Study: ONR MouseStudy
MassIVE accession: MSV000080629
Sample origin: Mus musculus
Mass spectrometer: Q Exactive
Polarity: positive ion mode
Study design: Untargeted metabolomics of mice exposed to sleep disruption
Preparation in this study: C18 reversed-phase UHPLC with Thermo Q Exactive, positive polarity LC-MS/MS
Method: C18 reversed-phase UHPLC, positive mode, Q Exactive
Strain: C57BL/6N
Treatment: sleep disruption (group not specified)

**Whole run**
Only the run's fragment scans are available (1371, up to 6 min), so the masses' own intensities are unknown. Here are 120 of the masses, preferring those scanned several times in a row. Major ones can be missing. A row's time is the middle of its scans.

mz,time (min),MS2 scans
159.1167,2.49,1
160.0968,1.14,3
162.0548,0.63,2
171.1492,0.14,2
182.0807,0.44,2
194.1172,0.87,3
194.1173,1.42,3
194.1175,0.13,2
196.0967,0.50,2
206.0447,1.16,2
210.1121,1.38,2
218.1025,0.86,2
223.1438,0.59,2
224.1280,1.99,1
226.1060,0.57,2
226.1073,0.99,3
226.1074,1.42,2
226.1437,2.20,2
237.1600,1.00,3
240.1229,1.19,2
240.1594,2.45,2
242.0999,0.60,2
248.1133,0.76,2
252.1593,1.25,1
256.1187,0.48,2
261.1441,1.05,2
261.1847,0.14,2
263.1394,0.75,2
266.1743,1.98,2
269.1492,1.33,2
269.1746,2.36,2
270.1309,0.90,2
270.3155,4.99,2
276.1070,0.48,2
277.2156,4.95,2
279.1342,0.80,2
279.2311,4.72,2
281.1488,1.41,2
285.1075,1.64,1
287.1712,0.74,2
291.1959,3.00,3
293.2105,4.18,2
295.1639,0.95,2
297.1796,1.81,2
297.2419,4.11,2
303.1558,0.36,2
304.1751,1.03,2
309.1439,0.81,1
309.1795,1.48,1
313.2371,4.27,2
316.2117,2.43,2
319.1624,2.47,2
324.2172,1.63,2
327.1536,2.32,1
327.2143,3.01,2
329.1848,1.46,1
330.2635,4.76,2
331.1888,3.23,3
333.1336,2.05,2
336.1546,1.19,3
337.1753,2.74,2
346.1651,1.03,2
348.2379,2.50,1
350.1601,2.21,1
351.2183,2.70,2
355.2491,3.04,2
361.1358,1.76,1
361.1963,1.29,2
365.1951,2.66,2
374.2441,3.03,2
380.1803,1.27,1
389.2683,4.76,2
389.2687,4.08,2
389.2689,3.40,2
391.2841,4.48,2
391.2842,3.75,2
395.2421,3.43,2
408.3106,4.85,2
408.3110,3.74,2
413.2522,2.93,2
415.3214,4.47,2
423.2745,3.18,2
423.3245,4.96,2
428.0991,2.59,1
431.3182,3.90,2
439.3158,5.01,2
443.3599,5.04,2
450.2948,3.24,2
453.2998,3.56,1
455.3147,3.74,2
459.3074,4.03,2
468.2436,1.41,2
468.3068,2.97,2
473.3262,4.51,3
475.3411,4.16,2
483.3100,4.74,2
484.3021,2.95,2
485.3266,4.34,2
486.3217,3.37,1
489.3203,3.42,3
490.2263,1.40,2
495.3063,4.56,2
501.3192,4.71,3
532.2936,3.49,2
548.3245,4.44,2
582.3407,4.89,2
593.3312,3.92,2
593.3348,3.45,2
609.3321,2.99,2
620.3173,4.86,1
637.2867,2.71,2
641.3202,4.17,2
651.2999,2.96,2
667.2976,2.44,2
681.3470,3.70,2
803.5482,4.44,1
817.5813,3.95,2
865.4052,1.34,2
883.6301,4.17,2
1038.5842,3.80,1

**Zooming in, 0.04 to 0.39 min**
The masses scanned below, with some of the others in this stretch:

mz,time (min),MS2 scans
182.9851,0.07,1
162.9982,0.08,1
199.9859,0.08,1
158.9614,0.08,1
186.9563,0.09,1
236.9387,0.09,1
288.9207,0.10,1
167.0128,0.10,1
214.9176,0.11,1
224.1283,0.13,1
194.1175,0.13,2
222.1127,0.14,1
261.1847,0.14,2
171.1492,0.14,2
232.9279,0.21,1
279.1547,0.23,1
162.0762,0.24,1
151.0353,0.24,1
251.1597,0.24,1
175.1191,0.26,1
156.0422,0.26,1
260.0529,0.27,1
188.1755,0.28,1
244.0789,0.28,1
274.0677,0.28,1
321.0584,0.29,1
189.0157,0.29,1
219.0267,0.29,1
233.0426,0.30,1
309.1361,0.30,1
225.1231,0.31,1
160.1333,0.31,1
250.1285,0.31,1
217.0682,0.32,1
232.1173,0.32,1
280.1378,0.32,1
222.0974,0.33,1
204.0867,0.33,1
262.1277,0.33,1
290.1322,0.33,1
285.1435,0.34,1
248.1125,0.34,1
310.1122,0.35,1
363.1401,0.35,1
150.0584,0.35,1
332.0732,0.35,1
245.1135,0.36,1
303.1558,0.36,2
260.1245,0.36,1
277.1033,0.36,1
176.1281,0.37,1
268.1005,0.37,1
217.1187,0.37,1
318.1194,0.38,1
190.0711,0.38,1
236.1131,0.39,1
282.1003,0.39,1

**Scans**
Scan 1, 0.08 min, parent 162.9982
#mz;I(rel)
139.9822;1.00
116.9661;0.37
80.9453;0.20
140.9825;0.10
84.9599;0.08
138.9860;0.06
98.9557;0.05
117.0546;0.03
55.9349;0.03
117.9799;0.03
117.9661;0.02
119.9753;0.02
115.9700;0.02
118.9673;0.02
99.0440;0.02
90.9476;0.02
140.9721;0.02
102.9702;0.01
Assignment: Reads as inorganic or metal-containing ion.

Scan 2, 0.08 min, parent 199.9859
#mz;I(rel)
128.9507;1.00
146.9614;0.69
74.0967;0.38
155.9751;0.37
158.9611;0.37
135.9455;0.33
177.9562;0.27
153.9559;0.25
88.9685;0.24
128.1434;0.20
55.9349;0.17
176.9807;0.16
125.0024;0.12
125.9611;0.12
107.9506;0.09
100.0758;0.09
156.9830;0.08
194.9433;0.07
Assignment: Reads as inorganic or metal-containing ion.

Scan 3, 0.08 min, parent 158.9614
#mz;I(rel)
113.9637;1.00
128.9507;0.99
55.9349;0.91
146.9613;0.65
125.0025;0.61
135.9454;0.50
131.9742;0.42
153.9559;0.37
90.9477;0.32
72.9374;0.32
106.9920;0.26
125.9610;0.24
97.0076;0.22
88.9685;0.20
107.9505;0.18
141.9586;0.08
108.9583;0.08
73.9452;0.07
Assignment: Reads as salt cluster ion.

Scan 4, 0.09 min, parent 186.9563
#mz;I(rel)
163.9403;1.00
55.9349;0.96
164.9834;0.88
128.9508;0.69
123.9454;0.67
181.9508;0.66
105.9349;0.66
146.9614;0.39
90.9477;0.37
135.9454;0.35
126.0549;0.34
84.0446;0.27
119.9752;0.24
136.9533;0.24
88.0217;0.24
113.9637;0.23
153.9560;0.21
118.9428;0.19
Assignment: Reads as inorganic or metal-containing ion.

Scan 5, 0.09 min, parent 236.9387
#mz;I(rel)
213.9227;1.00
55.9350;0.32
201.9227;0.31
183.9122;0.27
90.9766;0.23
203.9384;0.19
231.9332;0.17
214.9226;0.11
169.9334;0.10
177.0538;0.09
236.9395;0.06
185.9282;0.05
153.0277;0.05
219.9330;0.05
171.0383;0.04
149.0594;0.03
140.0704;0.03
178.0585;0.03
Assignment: Reads as inorganic or metal-containing ion.

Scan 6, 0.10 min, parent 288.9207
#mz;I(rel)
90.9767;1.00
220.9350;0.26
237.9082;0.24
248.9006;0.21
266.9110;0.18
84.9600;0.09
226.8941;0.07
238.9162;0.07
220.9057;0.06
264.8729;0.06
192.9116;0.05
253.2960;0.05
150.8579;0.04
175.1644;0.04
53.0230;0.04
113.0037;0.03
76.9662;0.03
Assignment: Reads as inorganic or metal-containing ion.

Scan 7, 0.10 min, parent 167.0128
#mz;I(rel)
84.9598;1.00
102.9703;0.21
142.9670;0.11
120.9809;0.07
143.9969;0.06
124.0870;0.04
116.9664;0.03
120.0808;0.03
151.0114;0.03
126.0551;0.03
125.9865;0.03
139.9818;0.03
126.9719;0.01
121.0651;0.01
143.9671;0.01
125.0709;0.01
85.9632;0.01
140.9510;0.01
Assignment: Probably not a sample metabolite as such: calcium adduct ion, CaC5H7N2O2+.

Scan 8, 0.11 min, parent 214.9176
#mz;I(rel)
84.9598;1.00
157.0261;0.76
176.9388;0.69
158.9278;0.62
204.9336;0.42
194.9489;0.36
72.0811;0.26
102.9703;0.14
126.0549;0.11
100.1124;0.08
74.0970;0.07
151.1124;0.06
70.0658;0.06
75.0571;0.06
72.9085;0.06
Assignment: Reads as inorganic or metal-containing ion.

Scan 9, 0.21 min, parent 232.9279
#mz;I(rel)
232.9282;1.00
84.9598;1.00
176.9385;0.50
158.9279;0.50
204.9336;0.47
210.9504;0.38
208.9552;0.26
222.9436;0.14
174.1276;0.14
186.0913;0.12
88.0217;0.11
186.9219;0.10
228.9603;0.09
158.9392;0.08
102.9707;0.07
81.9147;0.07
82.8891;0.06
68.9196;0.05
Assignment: Reads as inorganic or metal-containing ion.

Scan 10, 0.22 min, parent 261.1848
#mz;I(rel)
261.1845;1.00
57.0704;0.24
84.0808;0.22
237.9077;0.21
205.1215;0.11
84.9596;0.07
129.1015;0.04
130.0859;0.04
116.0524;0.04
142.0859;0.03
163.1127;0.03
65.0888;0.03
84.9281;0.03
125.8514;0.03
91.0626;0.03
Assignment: Mass differences fit C4H8 to 205.1215. Fragments with one fitting formula: 163.1127 C11H15O+, 84.0808 C5H10N+, 57.0704 C4H9+. Often a marker: 84.0808 (lysine or pipecolate immonium); isomers are possible.

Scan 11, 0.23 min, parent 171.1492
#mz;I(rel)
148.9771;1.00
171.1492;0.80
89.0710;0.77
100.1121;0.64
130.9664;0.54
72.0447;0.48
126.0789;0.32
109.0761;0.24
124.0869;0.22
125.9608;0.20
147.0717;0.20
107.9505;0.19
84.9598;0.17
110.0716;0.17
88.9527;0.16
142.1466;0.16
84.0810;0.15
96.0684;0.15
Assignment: C9H19N2O+; most likely C9H18N2O as [M+H]+. No structure assigned.

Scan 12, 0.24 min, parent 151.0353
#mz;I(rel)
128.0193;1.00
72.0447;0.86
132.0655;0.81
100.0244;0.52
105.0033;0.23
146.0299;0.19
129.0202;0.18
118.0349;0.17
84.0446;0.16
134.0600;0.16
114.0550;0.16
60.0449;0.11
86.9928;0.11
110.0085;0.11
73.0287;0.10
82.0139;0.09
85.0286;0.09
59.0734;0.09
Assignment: Probably not a sample metabolite as such: magnesium adduct ion, MgC5H7N2O2+. This scan alone may not settle the call.

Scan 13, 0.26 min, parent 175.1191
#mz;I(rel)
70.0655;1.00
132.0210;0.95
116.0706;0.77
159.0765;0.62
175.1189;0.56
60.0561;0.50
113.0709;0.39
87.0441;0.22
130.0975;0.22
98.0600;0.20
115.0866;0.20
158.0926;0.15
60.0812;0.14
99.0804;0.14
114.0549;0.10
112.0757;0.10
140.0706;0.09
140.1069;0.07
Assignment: Likely Arginine, NC(N)=NCCCC(N)C(=O)O (C6H14N4O2, [M+H]+). Likely class: Carboxylic acids and derivatives.
Peak assignments:
  m/z 175.1189 C6H15N4O2+ precursor
  m/z 158.0926 C6H12N3O2+ (loss of NH3)
  m/z 130.0975 C5H12N3O+ (loss of CH3NO)
  m/z 116.0706 C5H10NO2+ (piece *CCCC(N)C(=O)O)
  m/z 115.0866 C5H11N2O+ (loss of CH4N2O)
  m/z 114.0549 C5H8NO2+ (loss of CH7N3)
  m/z 113.0709 C5H9N2O+ (loss of CH6N2O)
  m/z 98.0600 C5H8NO+ (loss of CH7N3O)
  m/z 87.0441 C4H7O2+ (loss of C2H8N4)
  m/z 70.0655 C4H8N+ (loss of C2H7N3O2)
  m/z 60.0812 C3H10N+ (loss of C3H5N3O2)
Possible structures for C6H14N4O2 [M+H]+ (probability):
  Arginine, NC(N)=NCCCC(N)C(=O)O 84%
  other 16%

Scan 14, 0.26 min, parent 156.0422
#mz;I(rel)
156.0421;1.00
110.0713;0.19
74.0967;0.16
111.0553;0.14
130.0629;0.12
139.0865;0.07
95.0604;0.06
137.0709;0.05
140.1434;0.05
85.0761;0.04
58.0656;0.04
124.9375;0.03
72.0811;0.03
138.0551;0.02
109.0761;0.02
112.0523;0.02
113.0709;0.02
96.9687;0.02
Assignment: Ion formula probably C3H11NO4P+. This spectrum alone may not be enough to confirm it.

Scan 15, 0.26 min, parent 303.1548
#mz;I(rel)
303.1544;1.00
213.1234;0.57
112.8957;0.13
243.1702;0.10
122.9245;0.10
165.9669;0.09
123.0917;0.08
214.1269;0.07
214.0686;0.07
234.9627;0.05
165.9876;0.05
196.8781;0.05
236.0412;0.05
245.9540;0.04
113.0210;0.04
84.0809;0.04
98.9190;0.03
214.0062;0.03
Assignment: Ion formula probably C13H23N2O6+. This scan alone may not settle the call.
Peak assignments:
  m/z 303.1544 C13H23N2O6+ precursor
  m/z 213.1234 C10H17N2O3+ (loss of C3H6O3)
  m/z 123.0917 C7H11N2+ (loss of C6H12O6)
  m/z 84.0809 C5H10N+

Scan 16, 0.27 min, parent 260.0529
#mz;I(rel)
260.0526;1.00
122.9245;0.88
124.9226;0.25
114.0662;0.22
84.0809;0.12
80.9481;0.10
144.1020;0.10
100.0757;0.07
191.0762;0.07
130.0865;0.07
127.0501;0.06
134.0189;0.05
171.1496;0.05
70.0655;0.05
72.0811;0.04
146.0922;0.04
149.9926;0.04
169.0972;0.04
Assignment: Ion formula probably C6H15NO8P+. This scan alone may not settle the call.

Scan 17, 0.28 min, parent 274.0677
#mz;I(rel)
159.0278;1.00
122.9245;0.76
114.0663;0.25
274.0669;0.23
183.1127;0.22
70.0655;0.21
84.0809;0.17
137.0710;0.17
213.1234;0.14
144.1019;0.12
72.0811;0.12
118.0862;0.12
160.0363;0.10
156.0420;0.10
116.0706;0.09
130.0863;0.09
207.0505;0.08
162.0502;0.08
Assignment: Fragments with one fitting formula: 118.0862 C5H12NO2+, 116.0706 C5H10NO2+, 84.0809 C5H10N+, 72.0811 C4H10N+, 70.0655 C4H8N+. Often a marker: 84.0809 (lysine or pipecolate immonium), 70.0655 (proline immonium); isomers are possible.

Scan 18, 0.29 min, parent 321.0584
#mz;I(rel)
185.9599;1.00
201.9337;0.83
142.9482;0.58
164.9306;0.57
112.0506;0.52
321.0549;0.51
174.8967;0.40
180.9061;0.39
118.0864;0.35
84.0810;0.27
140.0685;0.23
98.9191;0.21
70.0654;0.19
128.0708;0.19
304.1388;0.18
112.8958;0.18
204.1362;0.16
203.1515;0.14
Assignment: Fragments with one fitting formula: 128.0708 C6H10NO2+, 118.0864 C5H12NO2+, 84.0810 C5H10N+, 70.0654 C4H8N+. Often a marker: 84.0810 (lysine or pipecolate immonium), 70.0654 (proline immonium); isomers are possible.

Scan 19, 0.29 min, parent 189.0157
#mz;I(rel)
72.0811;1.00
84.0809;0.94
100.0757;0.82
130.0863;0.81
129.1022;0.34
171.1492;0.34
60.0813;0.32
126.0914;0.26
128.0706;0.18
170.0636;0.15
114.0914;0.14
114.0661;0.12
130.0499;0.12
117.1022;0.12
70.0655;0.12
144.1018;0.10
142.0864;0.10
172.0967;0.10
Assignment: Unknown.

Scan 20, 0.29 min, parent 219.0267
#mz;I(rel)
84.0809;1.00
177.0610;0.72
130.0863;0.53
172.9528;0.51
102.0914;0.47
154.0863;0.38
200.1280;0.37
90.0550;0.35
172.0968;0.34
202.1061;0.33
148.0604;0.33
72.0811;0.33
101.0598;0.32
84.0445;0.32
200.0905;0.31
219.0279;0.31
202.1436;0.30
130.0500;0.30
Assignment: Fragments with one fitting formula: 130.0500 C5H8NO3+, 90.0550 C3H8NO2+, 84.0445 C4H6NO+. Often a marker: 84.0445 (glutamate or glutamine fragment); isomers are possible.

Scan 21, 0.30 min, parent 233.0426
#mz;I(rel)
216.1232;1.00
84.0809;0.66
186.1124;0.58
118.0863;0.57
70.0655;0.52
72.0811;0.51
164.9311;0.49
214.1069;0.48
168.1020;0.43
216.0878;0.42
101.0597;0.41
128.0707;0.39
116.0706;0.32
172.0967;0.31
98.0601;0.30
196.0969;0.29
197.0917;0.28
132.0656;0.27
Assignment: Fragments with one fitting formula: 116.0706 C5H10NO2+, 84.0809 C5H10N+, 72.0811 C4H10N+, 70.0655 C4H8N+. Often a marker: 84.0809 (lysine or pipecolate immonium), 70.0655 (proline immonium); isomers are possible.

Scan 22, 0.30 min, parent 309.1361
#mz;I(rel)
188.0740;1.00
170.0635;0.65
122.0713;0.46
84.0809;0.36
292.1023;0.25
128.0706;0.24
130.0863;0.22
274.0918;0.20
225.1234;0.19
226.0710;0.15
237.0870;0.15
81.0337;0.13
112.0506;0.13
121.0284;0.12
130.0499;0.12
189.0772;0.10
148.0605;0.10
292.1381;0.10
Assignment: Ion formula probably C14H21N4O2S+. This scan alone may not settle the call.
Peak assignments:
  m/z 188.0740 C8H14NO2S+ (loss of C6H7N3)
  m/z 170.0635 C8H12NOS+ (loss of C6H9N3O)
  m/z 130.0863 C6H12NO2+ (loss of C8H9N3S)
  m/z 128.0706 C6H10NO2+ (loss of C8H11N3S)
  m/z 122.0713 C6H8N3+ (loss of C8H13NO2S)
  m/z 121.0284 C7H5O2+ (loss of C7H16N4S)
  m/z 112.0506 C4H6N3O+ (loss of C10H15NOS)
  m/z 84.0809 C5H10N+
  m/z 81.0337 C5H5O+
Possible structures for C14H21N4O2S [M]+ (probability):
  Cc1ncc(C[n+]2c(CCO)sc(CCO)c2C)c(N)n1 38%
  other 62%

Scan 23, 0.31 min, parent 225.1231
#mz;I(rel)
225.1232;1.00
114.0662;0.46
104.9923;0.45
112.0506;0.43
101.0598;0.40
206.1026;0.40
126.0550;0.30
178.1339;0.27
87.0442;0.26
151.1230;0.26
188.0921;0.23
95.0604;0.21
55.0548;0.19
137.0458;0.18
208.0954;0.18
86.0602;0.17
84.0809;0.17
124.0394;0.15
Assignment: Ion formula probably C11H17N2O3+.
Peak assignments:
  m/z 225.1232 C11H17N2O3+ precursor
  m/z 151.1230 C9H15N2+ (loss of C2H2O3)
  m/z 126.0550 C6H8NO2+ (loss of C5H9NO)
  m/z 124.0394 C6H6NO2+ (loss of C5H11NO)
  m/z 101.0598 C5H9O2+ (loss of C6H8N2O)
  m/z 95.0604 C5H7N2+ (loss of C6H10O3)
  m/z 87.0442 C4H7O2+ (loss of C7H10N2O)
  m/z 86.0602 C4H8NO+ (loss of C7H9NO2)
  m/z 84.0809 C5H10N+ (loss of C6H7NO3)
  m/z 55.0548 C4H7+ (loss of C7H10N2O3)
Possible structures for C11H16N2O3 [M+H]+ (probability):
  Talbutal, C=CCC1(C(C)CC)C(=O)NC(=O)NC1=O 10%
  other 90%

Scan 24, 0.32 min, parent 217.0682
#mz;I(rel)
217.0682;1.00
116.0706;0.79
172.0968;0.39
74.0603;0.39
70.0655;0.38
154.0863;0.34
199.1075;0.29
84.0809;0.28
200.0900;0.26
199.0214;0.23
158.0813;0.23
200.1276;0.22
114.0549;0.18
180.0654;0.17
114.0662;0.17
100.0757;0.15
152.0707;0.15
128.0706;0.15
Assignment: Fragments with one fitting formula: 114.0549 C5H8NO2+, 74.0603 C3H8NO+, 70.0655 C4H8N+. Often a marker: 70.0655 (proline immonium); isomers are possible.

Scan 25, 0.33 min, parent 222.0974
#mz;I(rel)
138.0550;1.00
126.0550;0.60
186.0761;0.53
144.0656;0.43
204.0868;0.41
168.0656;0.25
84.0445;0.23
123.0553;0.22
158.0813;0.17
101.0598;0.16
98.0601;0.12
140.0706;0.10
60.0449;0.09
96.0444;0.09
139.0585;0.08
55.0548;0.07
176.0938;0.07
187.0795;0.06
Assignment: Likely N-acetylglucosamine, CC(=O)NC1C(O)OC(CO)C(O)C1O or a close isomer (C8H15NO6, [M+H]+). Likely class: Organooxygen compounds.
Peak assignments:
  m/z 204.0868 C8H14NO5+ (loss of H2O)
  m/z 186.0761 C8H12NO4+ (loss of 2 H2O)
  m/z 168.0656 C8H10NO3+ (loss of 3 H2O)
  m/z 158.0813 C7H12NO3+ (loss of CH2O2 + H2O)
  m/z 144.0656 C6H10NO3+ (loss of C2H6O3)
  m/z 140.0706 C7H10NO2+
  m/z 138.0550 C7H8NO2+
  m/z 126.0550 C6H8NO2+
  m/z 101.0598 C5H9O2+ (loss of C3H7NO4)
  m/z 98.0601 C5H8NO+ (loss of C3H8O5)
  m/z 96.0444 C5H6NO+
  m/z 84.0445 C4H6NO+ (loss of C4H10O5)
  m/z 60.0449 C2H6NO+ (loss of C6H10O5)
  m/z 55.0548 C4H7+ (loss of C4H9NO6)

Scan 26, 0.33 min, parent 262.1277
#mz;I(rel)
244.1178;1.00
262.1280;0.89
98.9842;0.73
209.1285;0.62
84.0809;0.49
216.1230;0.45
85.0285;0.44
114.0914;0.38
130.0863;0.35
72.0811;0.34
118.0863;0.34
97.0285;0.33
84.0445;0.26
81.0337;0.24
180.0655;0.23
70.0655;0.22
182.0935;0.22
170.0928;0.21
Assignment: Ion formula probably C11H20NO6+. This scan alone may not settle the call.
Peak assignments:
  m/z 262.1280 C11H20NO6+ precursor
  m/z 244.1178 C11H18NO5+ (loss of H2O)
  m/z 216.1230 C10H18NO4+ (loss of CH2O2)
  m/z 182.0935 C10H14O3+•
  m/z 180.0655 C9H10NO3+
  m/z 130.0863 C6H12NO2+ (loss of C5H8O4)
  m/z 118.0863 C5H12NO2+ (loss of C6H8O4)
  m/z 114.0914 C6H12NO+ (loss of C5H8O5)
  m/z 97.0285 C5H5O2+ (loss of C6H15NO4)
  m/z 85.0285 C4H5O2+ (loss of C7H15NO4)
  m/z 84.0809 C5H10N+ (loss of C6H10O6)
  m/z 84.0445 C4H6NO+ (loss of C7H14O5)
  m/z 81.0337 C5H5O+ (loss of C6H15NO5)
  m/z 72.0811 C4H10N+ (loss of C7H10O6)
  m/z 70.0655 C4H8N+ (loss of C7H12O6)

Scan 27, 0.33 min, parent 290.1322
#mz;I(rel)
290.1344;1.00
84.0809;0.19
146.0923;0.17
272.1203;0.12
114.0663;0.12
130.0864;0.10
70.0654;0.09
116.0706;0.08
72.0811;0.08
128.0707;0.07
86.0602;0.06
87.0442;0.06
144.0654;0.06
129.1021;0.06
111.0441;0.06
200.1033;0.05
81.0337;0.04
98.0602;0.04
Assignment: Ion formula probably C11H20N3O6+.
Peak assignments:
  m/z 290.1344 C11H20N3O6+ precursor
  m/z 200.1033 C8H14N3O3+ (loss of C3H6O3)
  m/z 146.0923 C5H12N3O2+ (loss of C6H8O4)
  m/z 144.0654 C6H10NO3+ (loss of C5H10N2O3)
  m/z 130.0864 C6H12NO2+ (loss of C5H8N2O4)
  m/z 129.1021 C6H13N2O+ (loss of C5H7NO5)
  m/z 128.0707 C6H10NO2+ (loss of C5H10N2O4)
  m/z 116.0706 C5H10NO2+ (loss of C6H10N2O4)
  m/z 114.0663 C4H8N3O+ (loss of C7H12O5)
  m/z 111.0441 C6H7O2+ (loss of C5H13N3O4)
  m/z 98.0602 C5H8NO+ (loss of C6H12N2O5)
  m/z 87.0442 C4H7O2+
  m/z 86.0602 C4H8NO+
  m/z 84.0809 C5H10N+
  m/z 81.0337 C5H5O+
  m/z 72.0811 C4H10N+
  m/z 70.0654 C4H8N+

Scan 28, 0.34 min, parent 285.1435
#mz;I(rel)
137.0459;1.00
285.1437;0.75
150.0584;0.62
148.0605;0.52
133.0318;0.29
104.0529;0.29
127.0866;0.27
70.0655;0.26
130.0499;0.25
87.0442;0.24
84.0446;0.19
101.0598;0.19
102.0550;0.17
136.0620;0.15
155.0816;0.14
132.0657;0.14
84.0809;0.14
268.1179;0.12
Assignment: Ion formula probably C13H21N2O5+. This scan alone may not settle the call.
Peak assignments:
  m/z 285.1437 C13H21N2O5+ precursor
  m/z 268.1179 C13H18NO5+ (loss of NH3)
  m/z 155.0816 C7H11N2O2+ (loss of C6H10O3)
  m/z 148.0605 C5H10NO4+ (loss of C8H11NO)
  m/z 132.0657 C5H10NO3+ (loss of C8H11NO2)
  m/z 130.0499 C5H8NO3+ (loss of C8H13NO2)
  m/z 127.0866 C6H11N2O+ (loss of C7H10O4)
  m/z 102.0550 C4H8NO2+ (loss of C9H13NO3)
  m/z 101.0598 C5H9O2+ (loss of C8H12N2O3)
  m/z 87.0442 C4H7O2+ (loss of C9H14N2O3)
  m/z 84.0809 C5H10N+
  m/z 84.0446 C4H6NO+
  m/z 70.0655 C4H8N+

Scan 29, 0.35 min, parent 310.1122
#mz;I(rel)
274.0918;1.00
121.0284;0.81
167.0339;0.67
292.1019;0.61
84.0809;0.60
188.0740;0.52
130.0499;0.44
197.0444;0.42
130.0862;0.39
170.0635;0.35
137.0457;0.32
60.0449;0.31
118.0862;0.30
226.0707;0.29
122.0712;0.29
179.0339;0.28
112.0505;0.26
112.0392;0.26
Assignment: C11H20NO9+; most likely C11H19NO9 as [M+H]+. No structure assigned.
Peak assignments:
  m/z 292.1019 C11H18NO8+ (loss of H2O)
  m/z 274.0918 C11H16NO7+ (loss of 2 H2O)
  m/z 226.0707 C10H12NO5+
  m/z 197.0444 C9H9O5+
  m/z 179.0339 C9H7O4+
  m/z 167.0339 C8H7O4+
  m/z 130.0862 C6H12NO2+ (loss of C5H8O7)
  m/z 130.0499 C5H8NO3+ (loss of C6H12O6)
  m/z 121.0284 C7H5O2+
  m/z 118.0862 C5H12NO2+ (loss of C6H8O7)
  m/z 112.0392 C5H6NO2+ (loss of C6H14O7)
  m/z 84.0809 C5H10N+
  m/z 60.0449 C2H6NO+

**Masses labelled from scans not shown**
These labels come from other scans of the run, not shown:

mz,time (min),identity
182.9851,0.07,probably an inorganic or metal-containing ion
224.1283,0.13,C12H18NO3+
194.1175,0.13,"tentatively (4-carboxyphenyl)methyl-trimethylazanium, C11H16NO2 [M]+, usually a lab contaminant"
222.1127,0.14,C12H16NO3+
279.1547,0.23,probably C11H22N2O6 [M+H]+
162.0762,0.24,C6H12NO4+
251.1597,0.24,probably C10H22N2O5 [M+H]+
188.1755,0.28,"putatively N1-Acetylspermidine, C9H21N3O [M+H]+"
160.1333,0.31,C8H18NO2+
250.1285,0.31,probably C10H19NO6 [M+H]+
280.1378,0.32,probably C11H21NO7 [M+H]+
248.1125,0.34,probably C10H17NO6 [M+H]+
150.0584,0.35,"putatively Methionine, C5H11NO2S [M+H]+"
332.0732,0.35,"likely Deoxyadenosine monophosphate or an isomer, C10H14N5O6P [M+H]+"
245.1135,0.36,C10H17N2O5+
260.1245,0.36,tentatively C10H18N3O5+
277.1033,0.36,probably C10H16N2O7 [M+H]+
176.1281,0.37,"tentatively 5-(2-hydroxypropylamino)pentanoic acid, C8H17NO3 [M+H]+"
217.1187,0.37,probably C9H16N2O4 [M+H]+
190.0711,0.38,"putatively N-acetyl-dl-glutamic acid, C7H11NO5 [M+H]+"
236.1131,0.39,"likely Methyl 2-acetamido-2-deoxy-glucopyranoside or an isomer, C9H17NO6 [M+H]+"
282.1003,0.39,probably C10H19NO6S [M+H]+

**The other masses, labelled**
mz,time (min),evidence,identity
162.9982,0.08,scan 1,probably an inorganic or metal-containing ion
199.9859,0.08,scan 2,probably an inorganic or metal-containing ion
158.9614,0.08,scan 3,probably a salt cluster ion
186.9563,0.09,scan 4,probably an inorganic or metal-containing ion
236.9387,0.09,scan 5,probably an inorganic or metal-containing ion
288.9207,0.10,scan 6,probably an inorganic or metal-containing ion
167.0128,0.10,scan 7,probably a calcium adduct ion
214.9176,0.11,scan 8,probably an inorganic or metal-containing ion
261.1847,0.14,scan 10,not assigned
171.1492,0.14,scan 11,probably C9H18N2O [M+H]+
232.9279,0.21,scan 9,probably an inorganic or metal-containing ion
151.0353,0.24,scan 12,probably a magnesium adduct ion
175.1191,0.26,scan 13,"likely Arginine, C6H14N4O2 [M+H]+"
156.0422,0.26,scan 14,tentatively C3H11NO4P+
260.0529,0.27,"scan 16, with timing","tentatively C6H15NO8P+, though it may just be [M+K]+ of the molecule that gives 222.0974 (likely N-acetylglucosamine or an isomer)"
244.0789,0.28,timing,probably [M+Na]+ of the molecule that gives 222.0974 (likely N-acetylglucosamine or an isomer)
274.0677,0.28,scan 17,not assigned
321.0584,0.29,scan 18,not assigned
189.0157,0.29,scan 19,not assigned
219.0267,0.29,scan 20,not assigned
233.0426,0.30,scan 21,not assigned
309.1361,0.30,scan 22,tentatively C14H21N4O2S+
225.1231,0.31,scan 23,tentatively C11H17N2O3+
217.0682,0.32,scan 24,not assigned
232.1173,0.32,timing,probably [M+H-H2O]+ of the molecule that gives 250.1285 (C10H19NO6)
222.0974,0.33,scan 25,"likely N-acetylglucosamine or an isomer, C8H15NO6 [M+H]+"
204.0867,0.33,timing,probably [M+H-H2O]+ of the molecule that gives 222.0974 (likely N-acetylglucosamine or an isomer)
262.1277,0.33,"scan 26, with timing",probably [M+H-H2O]+ of the molecule that gives 280.1378 (C11H21NO7)
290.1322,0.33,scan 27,tentatively C11H20N3O6+
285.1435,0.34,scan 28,tentatively C13H21N2O5+
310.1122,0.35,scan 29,probably C11H19NO9 [M+H]+
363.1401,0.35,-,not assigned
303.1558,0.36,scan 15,tentatively C13H23N2O6+
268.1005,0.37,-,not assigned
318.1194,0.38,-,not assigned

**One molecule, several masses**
- At 0.31 min, 2 masses probably come from one molecule, C10H19NO6: 250.1285 [M+H]+ and 232.1173 [M+H-H2O]+.
- At 0.32 min, 2 masses probably come from one molecule, C11H21NO7: 280.1378 [M+H]+ and 262.1277 [M+H-H2O]+.
- At 0.33 min, 3 masses probably come from one molecule, likely N-acetylglucosamine or an isomer (C8H15NO6): 222.0974 [M+H]+, 244.0789 [M+Na]+ and 204.0867 [M+H-H2O]+.